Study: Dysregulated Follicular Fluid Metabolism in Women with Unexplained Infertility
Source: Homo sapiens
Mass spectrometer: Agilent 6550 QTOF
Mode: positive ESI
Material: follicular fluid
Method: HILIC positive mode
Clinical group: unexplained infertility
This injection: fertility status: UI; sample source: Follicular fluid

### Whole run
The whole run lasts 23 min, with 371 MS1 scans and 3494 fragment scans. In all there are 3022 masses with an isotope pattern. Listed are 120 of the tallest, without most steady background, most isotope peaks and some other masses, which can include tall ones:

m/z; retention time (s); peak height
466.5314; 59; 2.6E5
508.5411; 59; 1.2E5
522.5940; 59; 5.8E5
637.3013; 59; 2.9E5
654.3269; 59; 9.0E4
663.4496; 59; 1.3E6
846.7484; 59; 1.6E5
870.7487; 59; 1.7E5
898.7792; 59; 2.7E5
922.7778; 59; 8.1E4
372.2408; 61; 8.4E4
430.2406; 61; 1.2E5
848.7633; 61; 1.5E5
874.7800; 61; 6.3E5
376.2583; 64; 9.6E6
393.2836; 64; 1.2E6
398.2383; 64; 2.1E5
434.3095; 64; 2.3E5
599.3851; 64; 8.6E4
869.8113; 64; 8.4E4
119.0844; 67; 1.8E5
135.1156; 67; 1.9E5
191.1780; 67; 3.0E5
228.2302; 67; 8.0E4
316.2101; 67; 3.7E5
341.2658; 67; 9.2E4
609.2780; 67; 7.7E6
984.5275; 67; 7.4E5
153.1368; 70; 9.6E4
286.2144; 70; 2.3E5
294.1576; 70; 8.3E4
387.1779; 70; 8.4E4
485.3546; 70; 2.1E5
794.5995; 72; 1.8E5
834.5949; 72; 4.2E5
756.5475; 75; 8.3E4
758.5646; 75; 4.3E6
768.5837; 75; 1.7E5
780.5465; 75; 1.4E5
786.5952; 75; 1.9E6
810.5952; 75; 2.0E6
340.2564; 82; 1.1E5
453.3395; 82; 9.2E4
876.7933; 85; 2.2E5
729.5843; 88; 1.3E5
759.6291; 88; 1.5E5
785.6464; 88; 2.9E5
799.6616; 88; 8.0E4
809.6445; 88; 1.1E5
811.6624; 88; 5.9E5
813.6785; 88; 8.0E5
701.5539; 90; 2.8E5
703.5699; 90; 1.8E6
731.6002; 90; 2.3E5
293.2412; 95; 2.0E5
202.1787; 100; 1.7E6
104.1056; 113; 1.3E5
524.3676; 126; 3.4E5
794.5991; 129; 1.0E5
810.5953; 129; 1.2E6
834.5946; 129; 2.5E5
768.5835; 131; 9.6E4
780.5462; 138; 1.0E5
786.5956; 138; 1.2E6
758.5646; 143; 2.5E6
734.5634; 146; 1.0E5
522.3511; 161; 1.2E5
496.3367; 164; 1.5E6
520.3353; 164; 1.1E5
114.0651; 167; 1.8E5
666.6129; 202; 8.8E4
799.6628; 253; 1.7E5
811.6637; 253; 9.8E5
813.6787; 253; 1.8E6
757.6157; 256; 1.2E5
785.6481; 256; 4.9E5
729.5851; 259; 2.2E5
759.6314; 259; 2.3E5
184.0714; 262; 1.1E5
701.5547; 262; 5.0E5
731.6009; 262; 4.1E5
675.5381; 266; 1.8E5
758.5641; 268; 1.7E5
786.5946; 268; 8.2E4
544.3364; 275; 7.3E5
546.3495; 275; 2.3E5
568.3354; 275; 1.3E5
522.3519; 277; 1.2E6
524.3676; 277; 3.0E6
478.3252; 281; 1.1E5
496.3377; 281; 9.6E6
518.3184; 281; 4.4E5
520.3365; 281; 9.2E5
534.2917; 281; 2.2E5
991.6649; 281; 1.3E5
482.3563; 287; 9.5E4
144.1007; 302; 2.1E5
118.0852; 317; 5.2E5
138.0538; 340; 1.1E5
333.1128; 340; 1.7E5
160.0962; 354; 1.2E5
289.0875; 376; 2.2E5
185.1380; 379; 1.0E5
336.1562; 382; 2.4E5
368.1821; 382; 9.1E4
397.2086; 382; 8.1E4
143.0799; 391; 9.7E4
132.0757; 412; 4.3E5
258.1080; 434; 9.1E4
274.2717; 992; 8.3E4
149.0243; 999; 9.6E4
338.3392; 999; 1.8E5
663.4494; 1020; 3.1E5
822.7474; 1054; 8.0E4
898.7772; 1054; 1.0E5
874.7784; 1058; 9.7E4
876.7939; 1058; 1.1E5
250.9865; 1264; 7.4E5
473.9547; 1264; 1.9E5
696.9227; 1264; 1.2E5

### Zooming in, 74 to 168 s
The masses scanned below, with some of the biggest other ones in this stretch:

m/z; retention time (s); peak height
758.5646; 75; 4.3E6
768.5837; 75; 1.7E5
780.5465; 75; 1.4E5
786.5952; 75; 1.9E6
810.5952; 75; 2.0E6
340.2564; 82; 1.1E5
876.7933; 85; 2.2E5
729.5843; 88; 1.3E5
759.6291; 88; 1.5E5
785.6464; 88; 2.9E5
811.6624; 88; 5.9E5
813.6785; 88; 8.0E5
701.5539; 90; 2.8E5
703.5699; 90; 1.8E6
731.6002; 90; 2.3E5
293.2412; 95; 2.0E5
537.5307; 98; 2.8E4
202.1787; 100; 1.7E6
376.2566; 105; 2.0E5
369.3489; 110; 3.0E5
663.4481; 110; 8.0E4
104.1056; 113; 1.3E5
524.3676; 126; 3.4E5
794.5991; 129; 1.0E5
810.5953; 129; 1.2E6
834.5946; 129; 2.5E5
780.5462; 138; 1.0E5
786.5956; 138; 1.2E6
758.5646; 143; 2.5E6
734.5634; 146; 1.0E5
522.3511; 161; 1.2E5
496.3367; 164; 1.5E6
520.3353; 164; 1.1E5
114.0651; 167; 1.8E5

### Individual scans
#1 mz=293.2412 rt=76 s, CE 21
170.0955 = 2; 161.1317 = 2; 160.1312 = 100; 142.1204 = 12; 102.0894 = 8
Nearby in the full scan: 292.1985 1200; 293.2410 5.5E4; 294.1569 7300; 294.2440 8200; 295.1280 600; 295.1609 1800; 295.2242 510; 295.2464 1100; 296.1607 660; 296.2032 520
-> [M+H]+ of C14H32N2O4; best candidate, uncertain: Edetol, CC(O)CN(CCN(CC(C)O)CC(C)O)CC(C)O.
Peak formulas, by exact mass: 102.0894 C5H12NO+; 142.1204 C8H16NO+; 160.1312 C8H18NO2+
Chance of each structure for C14H32N2O4 [M+H]+: Edetol, CC(O)CN(CCN(CC(C)O)CC(C)O)CC(C)O: 53%; other: 47%

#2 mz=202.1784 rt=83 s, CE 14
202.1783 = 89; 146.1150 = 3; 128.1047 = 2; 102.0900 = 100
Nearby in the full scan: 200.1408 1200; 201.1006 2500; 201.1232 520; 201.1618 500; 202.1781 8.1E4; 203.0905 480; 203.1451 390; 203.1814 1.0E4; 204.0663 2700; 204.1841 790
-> Likely 4-Hydroxy-1-(2-hydroxyethyl)-2,2,6,6-tetramethylpiperidine, CC1(C)CC(O)CC(C)(C)N1CCO (C11H23NO2, [M+H]+).
Peak formulas, by exact mass: 102.0900 C5H12NO+; 202.1783 C11H24NO2+ (precursor)
Chance of each structure for C11H23NO2 [M+H]+: 4-Hydroxy-1-(2-hydroxyethyl)-2,2,6,6-tetramethylpiperidine, CC1(C)CC(O)CC(C)(C)N1CCO: 71%; 1-(2-hydroxyethyl)-2,2,5,6-tetramethylpiperidin-4-ol, CC1C(O)CC(C)(C)N(CCO)C1C: 3%; other: 26%

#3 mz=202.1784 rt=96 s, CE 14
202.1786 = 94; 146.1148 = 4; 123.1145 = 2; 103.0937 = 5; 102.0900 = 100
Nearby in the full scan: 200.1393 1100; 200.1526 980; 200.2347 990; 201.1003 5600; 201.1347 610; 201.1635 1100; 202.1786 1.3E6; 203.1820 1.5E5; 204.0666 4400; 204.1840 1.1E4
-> Likely 4-Hydroxy-1-(2-hydroxyethyl)-2,2,6,6-tetramethylpiperidine, CC1(C)CC(O)CC(C)(C)N1CCO (C11H23NO2, [M+H]+).
Peak formulas, by exact mass: 102.0900 C5H12NO+; 202.1786 C11H24NO2+ (precursor)
Chance of each structure for C11H23NO2 [M+H]+: 4-Hydroxy-1-(2-hydroxyethyl)-2,2,6,6-tetramethylpiperidine, CC1(C)CC(O)CC(C)(C)N1CCO: 71%; 1-(2-hydroxyethyl)-2,2,5,6-tetramethylpiperidin-4-ol, CC1C(O)CC(C)(C)N(CCO)C1C: 3%; other: 26%

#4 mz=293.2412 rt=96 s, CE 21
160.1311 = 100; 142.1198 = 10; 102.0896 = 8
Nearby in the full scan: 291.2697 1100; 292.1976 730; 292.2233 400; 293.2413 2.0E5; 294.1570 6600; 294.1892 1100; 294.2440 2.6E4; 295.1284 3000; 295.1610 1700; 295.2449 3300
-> [M+H]+ of C14H32N2O4; best candidate, uncertain: Edetol, CC(O)CN(CCN(CC(C)O)CC(C)O)CC(C)O.
Peak formulas, by exact mass: 102.0896 C5H12NO+; 160.1311 C8H18NO2+
Chance of each structure for C14H32N2O4 [M+H]+: Edetol, CC(O)CN(CCN(CC(C)O)CC(C)O)CC(C)O: 53%; other: 47%

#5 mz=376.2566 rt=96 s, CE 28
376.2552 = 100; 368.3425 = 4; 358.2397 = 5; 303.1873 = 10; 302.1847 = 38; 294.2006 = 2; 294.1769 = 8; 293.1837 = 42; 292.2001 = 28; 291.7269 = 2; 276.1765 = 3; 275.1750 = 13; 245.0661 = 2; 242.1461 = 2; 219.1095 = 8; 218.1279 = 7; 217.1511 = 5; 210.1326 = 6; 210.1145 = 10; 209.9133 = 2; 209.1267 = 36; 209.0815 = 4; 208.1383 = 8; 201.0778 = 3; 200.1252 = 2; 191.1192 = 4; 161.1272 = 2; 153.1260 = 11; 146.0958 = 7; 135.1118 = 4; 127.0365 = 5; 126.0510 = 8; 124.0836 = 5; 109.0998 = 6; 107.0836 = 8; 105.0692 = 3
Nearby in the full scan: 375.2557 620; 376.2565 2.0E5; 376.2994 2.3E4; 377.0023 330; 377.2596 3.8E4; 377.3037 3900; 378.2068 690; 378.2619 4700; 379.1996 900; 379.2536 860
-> [M+H]+ of C21H33N3O3; a weak lead is CC(C)(C)C(=O)Nc1cc(NC(=O)C(C)(C)C)cc(NC(=O)C(C)(C)C)c1 or something close to it. Likely class: Benzene and substituted derivatives.
Peak formulas, by exact mass: 105.0692 C8H9+; 107.0836 C8H11+; 109.0998 C8H13+; 127.0365 C4H5N3O2+•; 135.1118 C5H15N2O2+; 146.0958 C10H12N+; 153.1260 C10H17O+; 209.1267 C11H17N2O2+; 218.1279 C14H18O2+•; 219.1095 C12H15N2O2+; 292.2001 C18H28O3+•; 293.1837 C16H25N2O3+; 302.1847 C19H26O3+•; 376.2552 C21H34N3O3+ (precursor)
Chance of each structure for C21H33N3O3 [M+H]+: CC(C)(C)C(=O)Nc1cc(NC(=O)C(C)(C)C)cc(NC(=O)C(C)(C)C)c1: 39%; other: 61%

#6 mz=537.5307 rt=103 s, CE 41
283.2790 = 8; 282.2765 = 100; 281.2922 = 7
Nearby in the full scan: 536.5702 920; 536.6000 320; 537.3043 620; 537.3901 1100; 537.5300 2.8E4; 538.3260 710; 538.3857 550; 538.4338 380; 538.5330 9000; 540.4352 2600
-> Composition C34H69N2O2+; not identified further. This scan alone may not settle the call.
Peak formulas, by exact mass: 281.2922 C18H37N2+; 282.2765 C18H36NO+

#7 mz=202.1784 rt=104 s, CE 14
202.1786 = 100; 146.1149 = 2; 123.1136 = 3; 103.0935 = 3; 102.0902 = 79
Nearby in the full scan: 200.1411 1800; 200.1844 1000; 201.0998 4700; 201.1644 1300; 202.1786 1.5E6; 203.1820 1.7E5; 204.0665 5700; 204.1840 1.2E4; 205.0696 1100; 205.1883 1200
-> Likely 4-Hydroxy-1-(2-hydroxyethyl)-2,2,6,6-tetramethylpiperidine, CC1(C)CC(O)CC(C)(C)N1CCO (C11H23NO2, [M+H]+).
Peak formulas, by exact mass: 102.0902 C5H12NO+; 202.1786 C11H24NO2+ (precursor)
Chance of each structure for C11H23NO2 [M+H]+: 4-Hydroxy-1-(2-hydroxyethyl)-2,2,6,6-tetramethylpiperidine, CC1(C)CC(O)CC(C)(C)N1CCO: 71%; 1-(2-hydroxyethyl)-2,2,5,6-tetramethylpiperidin-4-ol, CC1C(O)CC(C)(C)N(CCO)C1C: 3%; other: 26%

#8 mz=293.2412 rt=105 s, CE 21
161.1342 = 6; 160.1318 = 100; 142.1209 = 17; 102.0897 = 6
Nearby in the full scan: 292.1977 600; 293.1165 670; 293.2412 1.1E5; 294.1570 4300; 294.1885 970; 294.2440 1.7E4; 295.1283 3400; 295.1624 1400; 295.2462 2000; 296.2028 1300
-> [M+H]+ of C14H32N2O4; best candidate, uncertain: Edetol, CC(O)CN(CCN(CC(C)O)CC(C)O)CC(C)O.
Peak formulas, by exact mass: 102.0897 C5H12NO+; 142.1209 C8H16NO+; 160.1318 C8H18NO2+
Chance of each structure for C14H32N2O4 [M+H]+: Edetol, CC(O)CN(CCN(CC(C)O)CC(C)O)CC(C)O: 53%; other: 47%

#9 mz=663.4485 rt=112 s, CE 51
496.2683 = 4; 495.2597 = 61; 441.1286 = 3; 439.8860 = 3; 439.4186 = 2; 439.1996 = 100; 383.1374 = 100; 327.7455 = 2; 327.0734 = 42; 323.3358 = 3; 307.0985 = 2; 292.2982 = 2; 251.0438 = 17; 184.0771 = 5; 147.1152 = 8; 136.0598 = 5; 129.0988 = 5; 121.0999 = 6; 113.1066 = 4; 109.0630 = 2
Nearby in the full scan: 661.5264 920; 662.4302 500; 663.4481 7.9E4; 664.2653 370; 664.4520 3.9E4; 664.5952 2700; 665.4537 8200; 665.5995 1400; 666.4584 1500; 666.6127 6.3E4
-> Likely Tris(2,4-di-tert-butylphenyl)phosphate, CC(C)(C)c1ccc(OP(=O)(Oc2ccc(C(C)(C)C)cc2C(C)(C)C)Oc2ccc(C(C)(C)C)cc2C(C)(C)C)c(C(C)(C)C)c1 or a close isomer (C42H63O4P, [M+H]+).
Peak formulas, by exact mass: 121.0999 C9H13+; 147.1152 C11H15+; 251.0438 C12H12O4P+; 383.1374 C22H24O4P+; 439.1996 C26H32O4P+; 495.2597 C30H40O4P+
Chance of each structure for C42H63O4P [M+H]+: Tris(2,4-di-tert-butylphenyl)phosphate, CC(C)(C)c1ccc(OP(=O)(Oc2ccc(C(C)(C)C)cc2C(C)(C)C)Oc2ccc(C(C)(C)C)cc2C(C)(C)C)c(C(C)(C)C)c1: 41%; tris(3,5-ditert-butylphenyl) phosphate, CC(C)(C)c1cc(OP(=O)(Oc2cc(C(C)(C)C)cc(C(C)(C)C)c2)Oc2cc(C(C)(C)C)cc(C(C)(C)C)c2)cc(C(C)(C)C)c1: 3%; other: 56%

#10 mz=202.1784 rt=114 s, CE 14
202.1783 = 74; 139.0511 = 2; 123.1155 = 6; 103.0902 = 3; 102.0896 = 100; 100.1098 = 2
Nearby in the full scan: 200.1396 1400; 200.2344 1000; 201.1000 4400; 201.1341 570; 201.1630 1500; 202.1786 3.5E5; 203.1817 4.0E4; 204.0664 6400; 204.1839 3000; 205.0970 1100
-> Likely 4-Hydroxy-1-(2-hydroxyethyl)-2,2,6,6-tetramethylpiperidine, CC1(C)CC(O)CC(C)(C)N1CCO (C11H23NO2, [M+H]+).
Peak formulas, by exact mass: 102.0896 C5H12NO+; 123.1155 C9H15+; 202.1783 C11H24NO2+ (precursor)
Chance of each structure for C11H23NO2 [M+H]+: 4-Hydroxy-1-(2-hydroxyethyl)-2,2,6,6-tetramethylpiperidine, CC1(C)CC(O)CC(C)(C)N1CCO: 71%; 1-(2-hydroxyethyl)-2,2,5,6-tetramethylpiperidin-4-ol, CC1C(O)CC(C)(C)N(CCO)C1C: 3%; other: 26%

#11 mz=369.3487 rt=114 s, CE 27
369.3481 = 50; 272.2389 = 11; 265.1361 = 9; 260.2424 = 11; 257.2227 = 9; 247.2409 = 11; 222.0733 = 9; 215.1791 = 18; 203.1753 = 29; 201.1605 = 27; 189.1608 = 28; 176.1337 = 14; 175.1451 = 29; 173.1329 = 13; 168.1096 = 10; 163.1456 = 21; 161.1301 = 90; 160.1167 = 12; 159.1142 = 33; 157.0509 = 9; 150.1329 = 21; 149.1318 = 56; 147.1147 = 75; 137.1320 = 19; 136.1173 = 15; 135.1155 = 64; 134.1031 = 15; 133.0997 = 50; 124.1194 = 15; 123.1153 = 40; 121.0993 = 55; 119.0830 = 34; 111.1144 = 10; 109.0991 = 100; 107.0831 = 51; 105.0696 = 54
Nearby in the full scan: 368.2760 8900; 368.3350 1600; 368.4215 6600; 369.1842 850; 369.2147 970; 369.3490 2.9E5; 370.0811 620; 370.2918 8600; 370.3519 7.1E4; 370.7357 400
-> Likely Cholesterol, CC(C)CCCC(C)C1CCC2C3CC=C4CC(O)CCC4(C)C3CCC12C or a close isomer (C27H46O, [M+H-H2O]+). This scan alone may not settle the call.
Peak formulas, by exact mass: 105.0696 C8H9+; 109.0991 C8H13+; 121.0993 C9H13+; 123.1153 C9H15+; 133.0997 C10H13+; 135.1155 C10H15+; 147.1147 C11H15+; 149.1318 C11H17+; 159.1142 C12H15+; 161.1301 C12H17+; 163.1456 C12H19+; 189.1608 C14H21+; 257.2227 C19H29+; 369.3481 C27H45+ (precursor)
Chance of each structure: Cholesterol, CC(C)CCCC(C)C1CCC2C3CC=C4CC(O)CCC4(C)C3CCC12C as [M+H-H2O]+: 15%; CC(C)CCCC(C)C1CCC2C3C=CC4=CCCCC4(C)C3CCC12C as [M+H]+: 9%; CCCCCCC(C)C1CCC2C3CC=C4CC(O)CCC4(C)C3CCC12C as [M+H-H2O]+: 6%; 5-beta-cholestan-3-beta,6-beta-diol, CC(C)CCCC(C)C1CCC2C3CC(O)C4CC(O)CCC4(C)C3CCC12C as [M+H-2H2O]+: 5%; 5beta-cholestane-3alpha,7alpha-diol, CC(C)CCCC(C)C1CCC2C3C(O)CC4CC(O)CCC4(C)C3CCC12C as [M+H-2H2O]+: 4%; other: 61%

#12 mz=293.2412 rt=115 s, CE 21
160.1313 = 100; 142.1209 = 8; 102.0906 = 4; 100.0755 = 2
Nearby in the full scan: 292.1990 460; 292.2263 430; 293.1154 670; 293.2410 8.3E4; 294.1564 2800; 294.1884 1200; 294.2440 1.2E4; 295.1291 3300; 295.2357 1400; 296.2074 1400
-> [M+H]+ of C14H32N2O4; best candidate, uncertain: Edetol, CC(O)CN(CCN(CC(C)O)CC(C)O)CC(C)O.
Peak formulas, by exact mass: 102.0906 C5H12NO+; 142.1209 C8H16NO+; 160.1313 C8H18NO2+
Chance of each structure for C14H32N2O4 [M+H]+: Edetol, CC(O)CN(CCN(CC(C)O)CC(C)O)CC(C)O: 53%; other: 47%

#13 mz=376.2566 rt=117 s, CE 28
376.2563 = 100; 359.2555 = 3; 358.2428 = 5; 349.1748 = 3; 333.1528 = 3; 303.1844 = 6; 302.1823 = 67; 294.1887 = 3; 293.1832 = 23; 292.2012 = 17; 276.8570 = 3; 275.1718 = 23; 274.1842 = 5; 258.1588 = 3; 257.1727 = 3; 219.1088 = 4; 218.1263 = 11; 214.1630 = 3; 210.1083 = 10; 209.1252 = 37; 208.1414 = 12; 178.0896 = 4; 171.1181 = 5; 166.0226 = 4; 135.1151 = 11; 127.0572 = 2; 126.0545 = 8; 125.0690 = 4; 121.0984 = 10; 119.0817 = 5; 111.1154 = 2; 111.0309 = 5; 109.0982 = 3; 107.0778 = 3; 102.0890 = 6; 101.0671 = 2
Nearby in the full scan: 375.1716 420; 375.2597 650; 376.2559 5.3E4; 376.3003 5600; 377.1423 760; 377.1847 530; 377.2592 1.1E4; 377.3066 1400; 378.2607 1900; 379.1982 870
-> [M+H]+ of C21H33N3O3; a weak lead is CC(C)(C)C(=O)Nc1cc(NC(=O)C(C)(C)C)cc(NC(=O)C(C)(C)C)c1 or something close to it. Likely class: Benzene and substituted derivatives.
Peak formulas, by exact mass: 125.0690 C6H9N2O+; 126.0545 C6H8NO2+; 135.1151 C10H15+; 166.0226 C6H4N3O3+; 208.1414 C11H18N3O+; 209.1252 C11H17N2O2+; 218.1263 C12H16N3O+; 275.1718 C16H23N2O2+; 293.1832 C16H25N2O3+; 302.1823 C17H24N3O2+; 376.2563 C21H34N3O3+ (precursor)
Chance of each structure for C21H33N3O3 [M+H]+: CC(C)(C)C(=O)Nc1cc(NC(=O)C(C)(C)C)cc(NC(=O)C(C)(C)C)c1: 39%; other: 61%

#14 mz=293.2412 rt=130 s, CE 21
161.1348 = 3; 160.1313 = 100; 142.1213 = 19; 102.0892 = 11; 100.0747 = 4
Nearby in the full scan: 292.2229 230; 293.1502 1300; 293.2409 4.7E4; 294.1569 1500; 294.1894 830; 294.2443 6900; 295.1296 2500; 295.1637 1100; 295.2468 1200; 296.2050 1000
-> [M+H]+ of C14H32N2O4; best candidate, uncertain: Edetol, CC(O)CN(CCN(CC(C)O)CC(C)O)CC(C)O. Likely class: Organonitrogen compounds.
Peak formulas, by exact mass: 142.1213 C8H16NO+; 160.1313 C8H18NO2+
Chance of each structure for C14H32N2O4 [M+H]+: Edetol, CC(O)CN(CCN(CC(C)O)CC(C)O)CC(C)O: 53%; other: 47%

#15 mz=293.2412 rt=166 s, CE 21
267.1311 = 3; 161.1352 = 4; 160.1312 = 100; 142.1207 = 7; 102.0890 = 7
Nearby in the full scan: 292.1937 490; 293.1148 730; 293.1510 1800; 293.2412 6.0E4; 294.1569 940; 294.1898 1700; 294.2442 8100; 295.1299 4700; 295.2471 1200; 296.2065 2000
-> [M+H]+ of C14H32N2O4; best candidate, uncertain: Edetol, CC(O)CN(CCN(CC(C)O)CC(C)O)CC(C)O. Likely class: Organonitrogen compounds.
Peak formulas, by exact mass: 142.1207 C8H16NO+; 160.1312 C8H18NO2+
Chance of each structure for C14H32N2O4 [M+H]+: Edetol, CC(O)CN(CCN(CC(C)O)CC(C)O)CC(C)O: 53%; other: 47%

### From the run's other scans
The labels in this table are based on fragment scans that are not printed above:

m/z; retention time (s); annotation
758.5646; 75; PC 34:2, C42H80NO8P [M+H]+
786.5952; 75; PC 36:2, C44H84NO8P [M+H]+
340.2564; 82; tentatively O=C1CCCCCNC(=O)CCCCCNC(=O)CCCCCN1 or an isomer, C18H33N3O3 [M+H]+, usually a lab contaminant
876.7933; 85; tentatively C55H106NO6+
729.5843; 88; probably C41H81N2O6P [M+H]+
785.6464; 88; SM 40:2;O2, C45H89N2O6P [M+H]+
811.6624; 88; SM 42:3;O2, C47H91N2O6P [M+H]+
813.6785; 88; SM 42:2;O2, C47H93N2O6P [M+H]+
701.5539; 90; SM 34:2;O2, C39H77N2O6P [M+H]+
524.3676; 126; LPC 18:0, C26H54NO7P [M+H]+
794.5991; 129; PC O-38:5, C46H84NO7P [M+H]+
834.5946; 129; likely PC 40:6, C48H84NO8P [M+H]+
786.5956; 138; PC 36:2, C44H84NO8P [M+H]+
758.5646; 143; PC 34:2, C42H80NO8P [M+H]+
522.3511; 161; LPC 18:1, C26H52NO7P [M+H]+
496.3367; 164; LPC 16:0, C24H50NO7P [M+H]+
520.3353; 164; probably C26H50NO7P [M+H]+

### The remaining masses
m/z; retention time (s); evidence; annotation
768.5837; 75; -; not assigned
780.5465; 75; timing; probably [M+Na]+ of the molecule that gives 758.5646 (PC 34:2)
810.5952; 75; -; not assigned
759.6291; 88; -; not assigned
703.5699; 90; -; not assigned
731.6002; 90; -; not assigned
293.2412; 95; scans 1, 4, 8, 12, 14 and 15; tentatively Edetol, C14H32N2O4 [M+H]+, usually a lab contaminant
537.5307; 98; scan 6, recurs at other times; probably C34H69N2O2+ (perhaps background, or a peak's tail)
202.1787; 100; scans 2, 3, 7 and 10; likely 4-Hydroxy-1-(2-hydroxyethyl)-2,2,6,6-tetramethylpiperidine, C11H23NO2 [M+H]+, usually a lab contaminant
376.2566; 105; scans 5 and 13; tentatively CC(C)(C)C(=O)Nc1cc(NC(=O)C(C)(C)C)cc(NC(=O)C(C)(C)C)c1 or an isomer, C21H33N3O3 [M+H]+, usually a lab contaminant
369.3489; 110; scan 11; likely Cholesterol or an isomer, C27H46O [M+H-H2O]+
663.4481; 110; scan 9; likely Tris(2,4-di-tert-butylphenyl)phosphate or an isomer, C42H63O4P [M+H]+, usually a lab contaminant
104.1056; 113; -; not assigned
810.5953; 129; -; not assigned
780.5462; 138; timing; probably [M+Na]+ of the molecule that gives 758.5646 (PC 34:2)
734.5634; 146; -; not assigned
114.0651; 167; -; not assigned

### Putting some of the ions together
- At 75 s, 2 masses probably come from one molecule, PC 34:2 (C42H80NO8P): 758.5646 [M+H]+ and 780.5465 [M+Na]+.
- At 143 s, 2 masses probably come from one molecule, PC 34:2 (C42H80NO8P): 758.5646 [M+H]+ and 780.5462 [M+Na]+.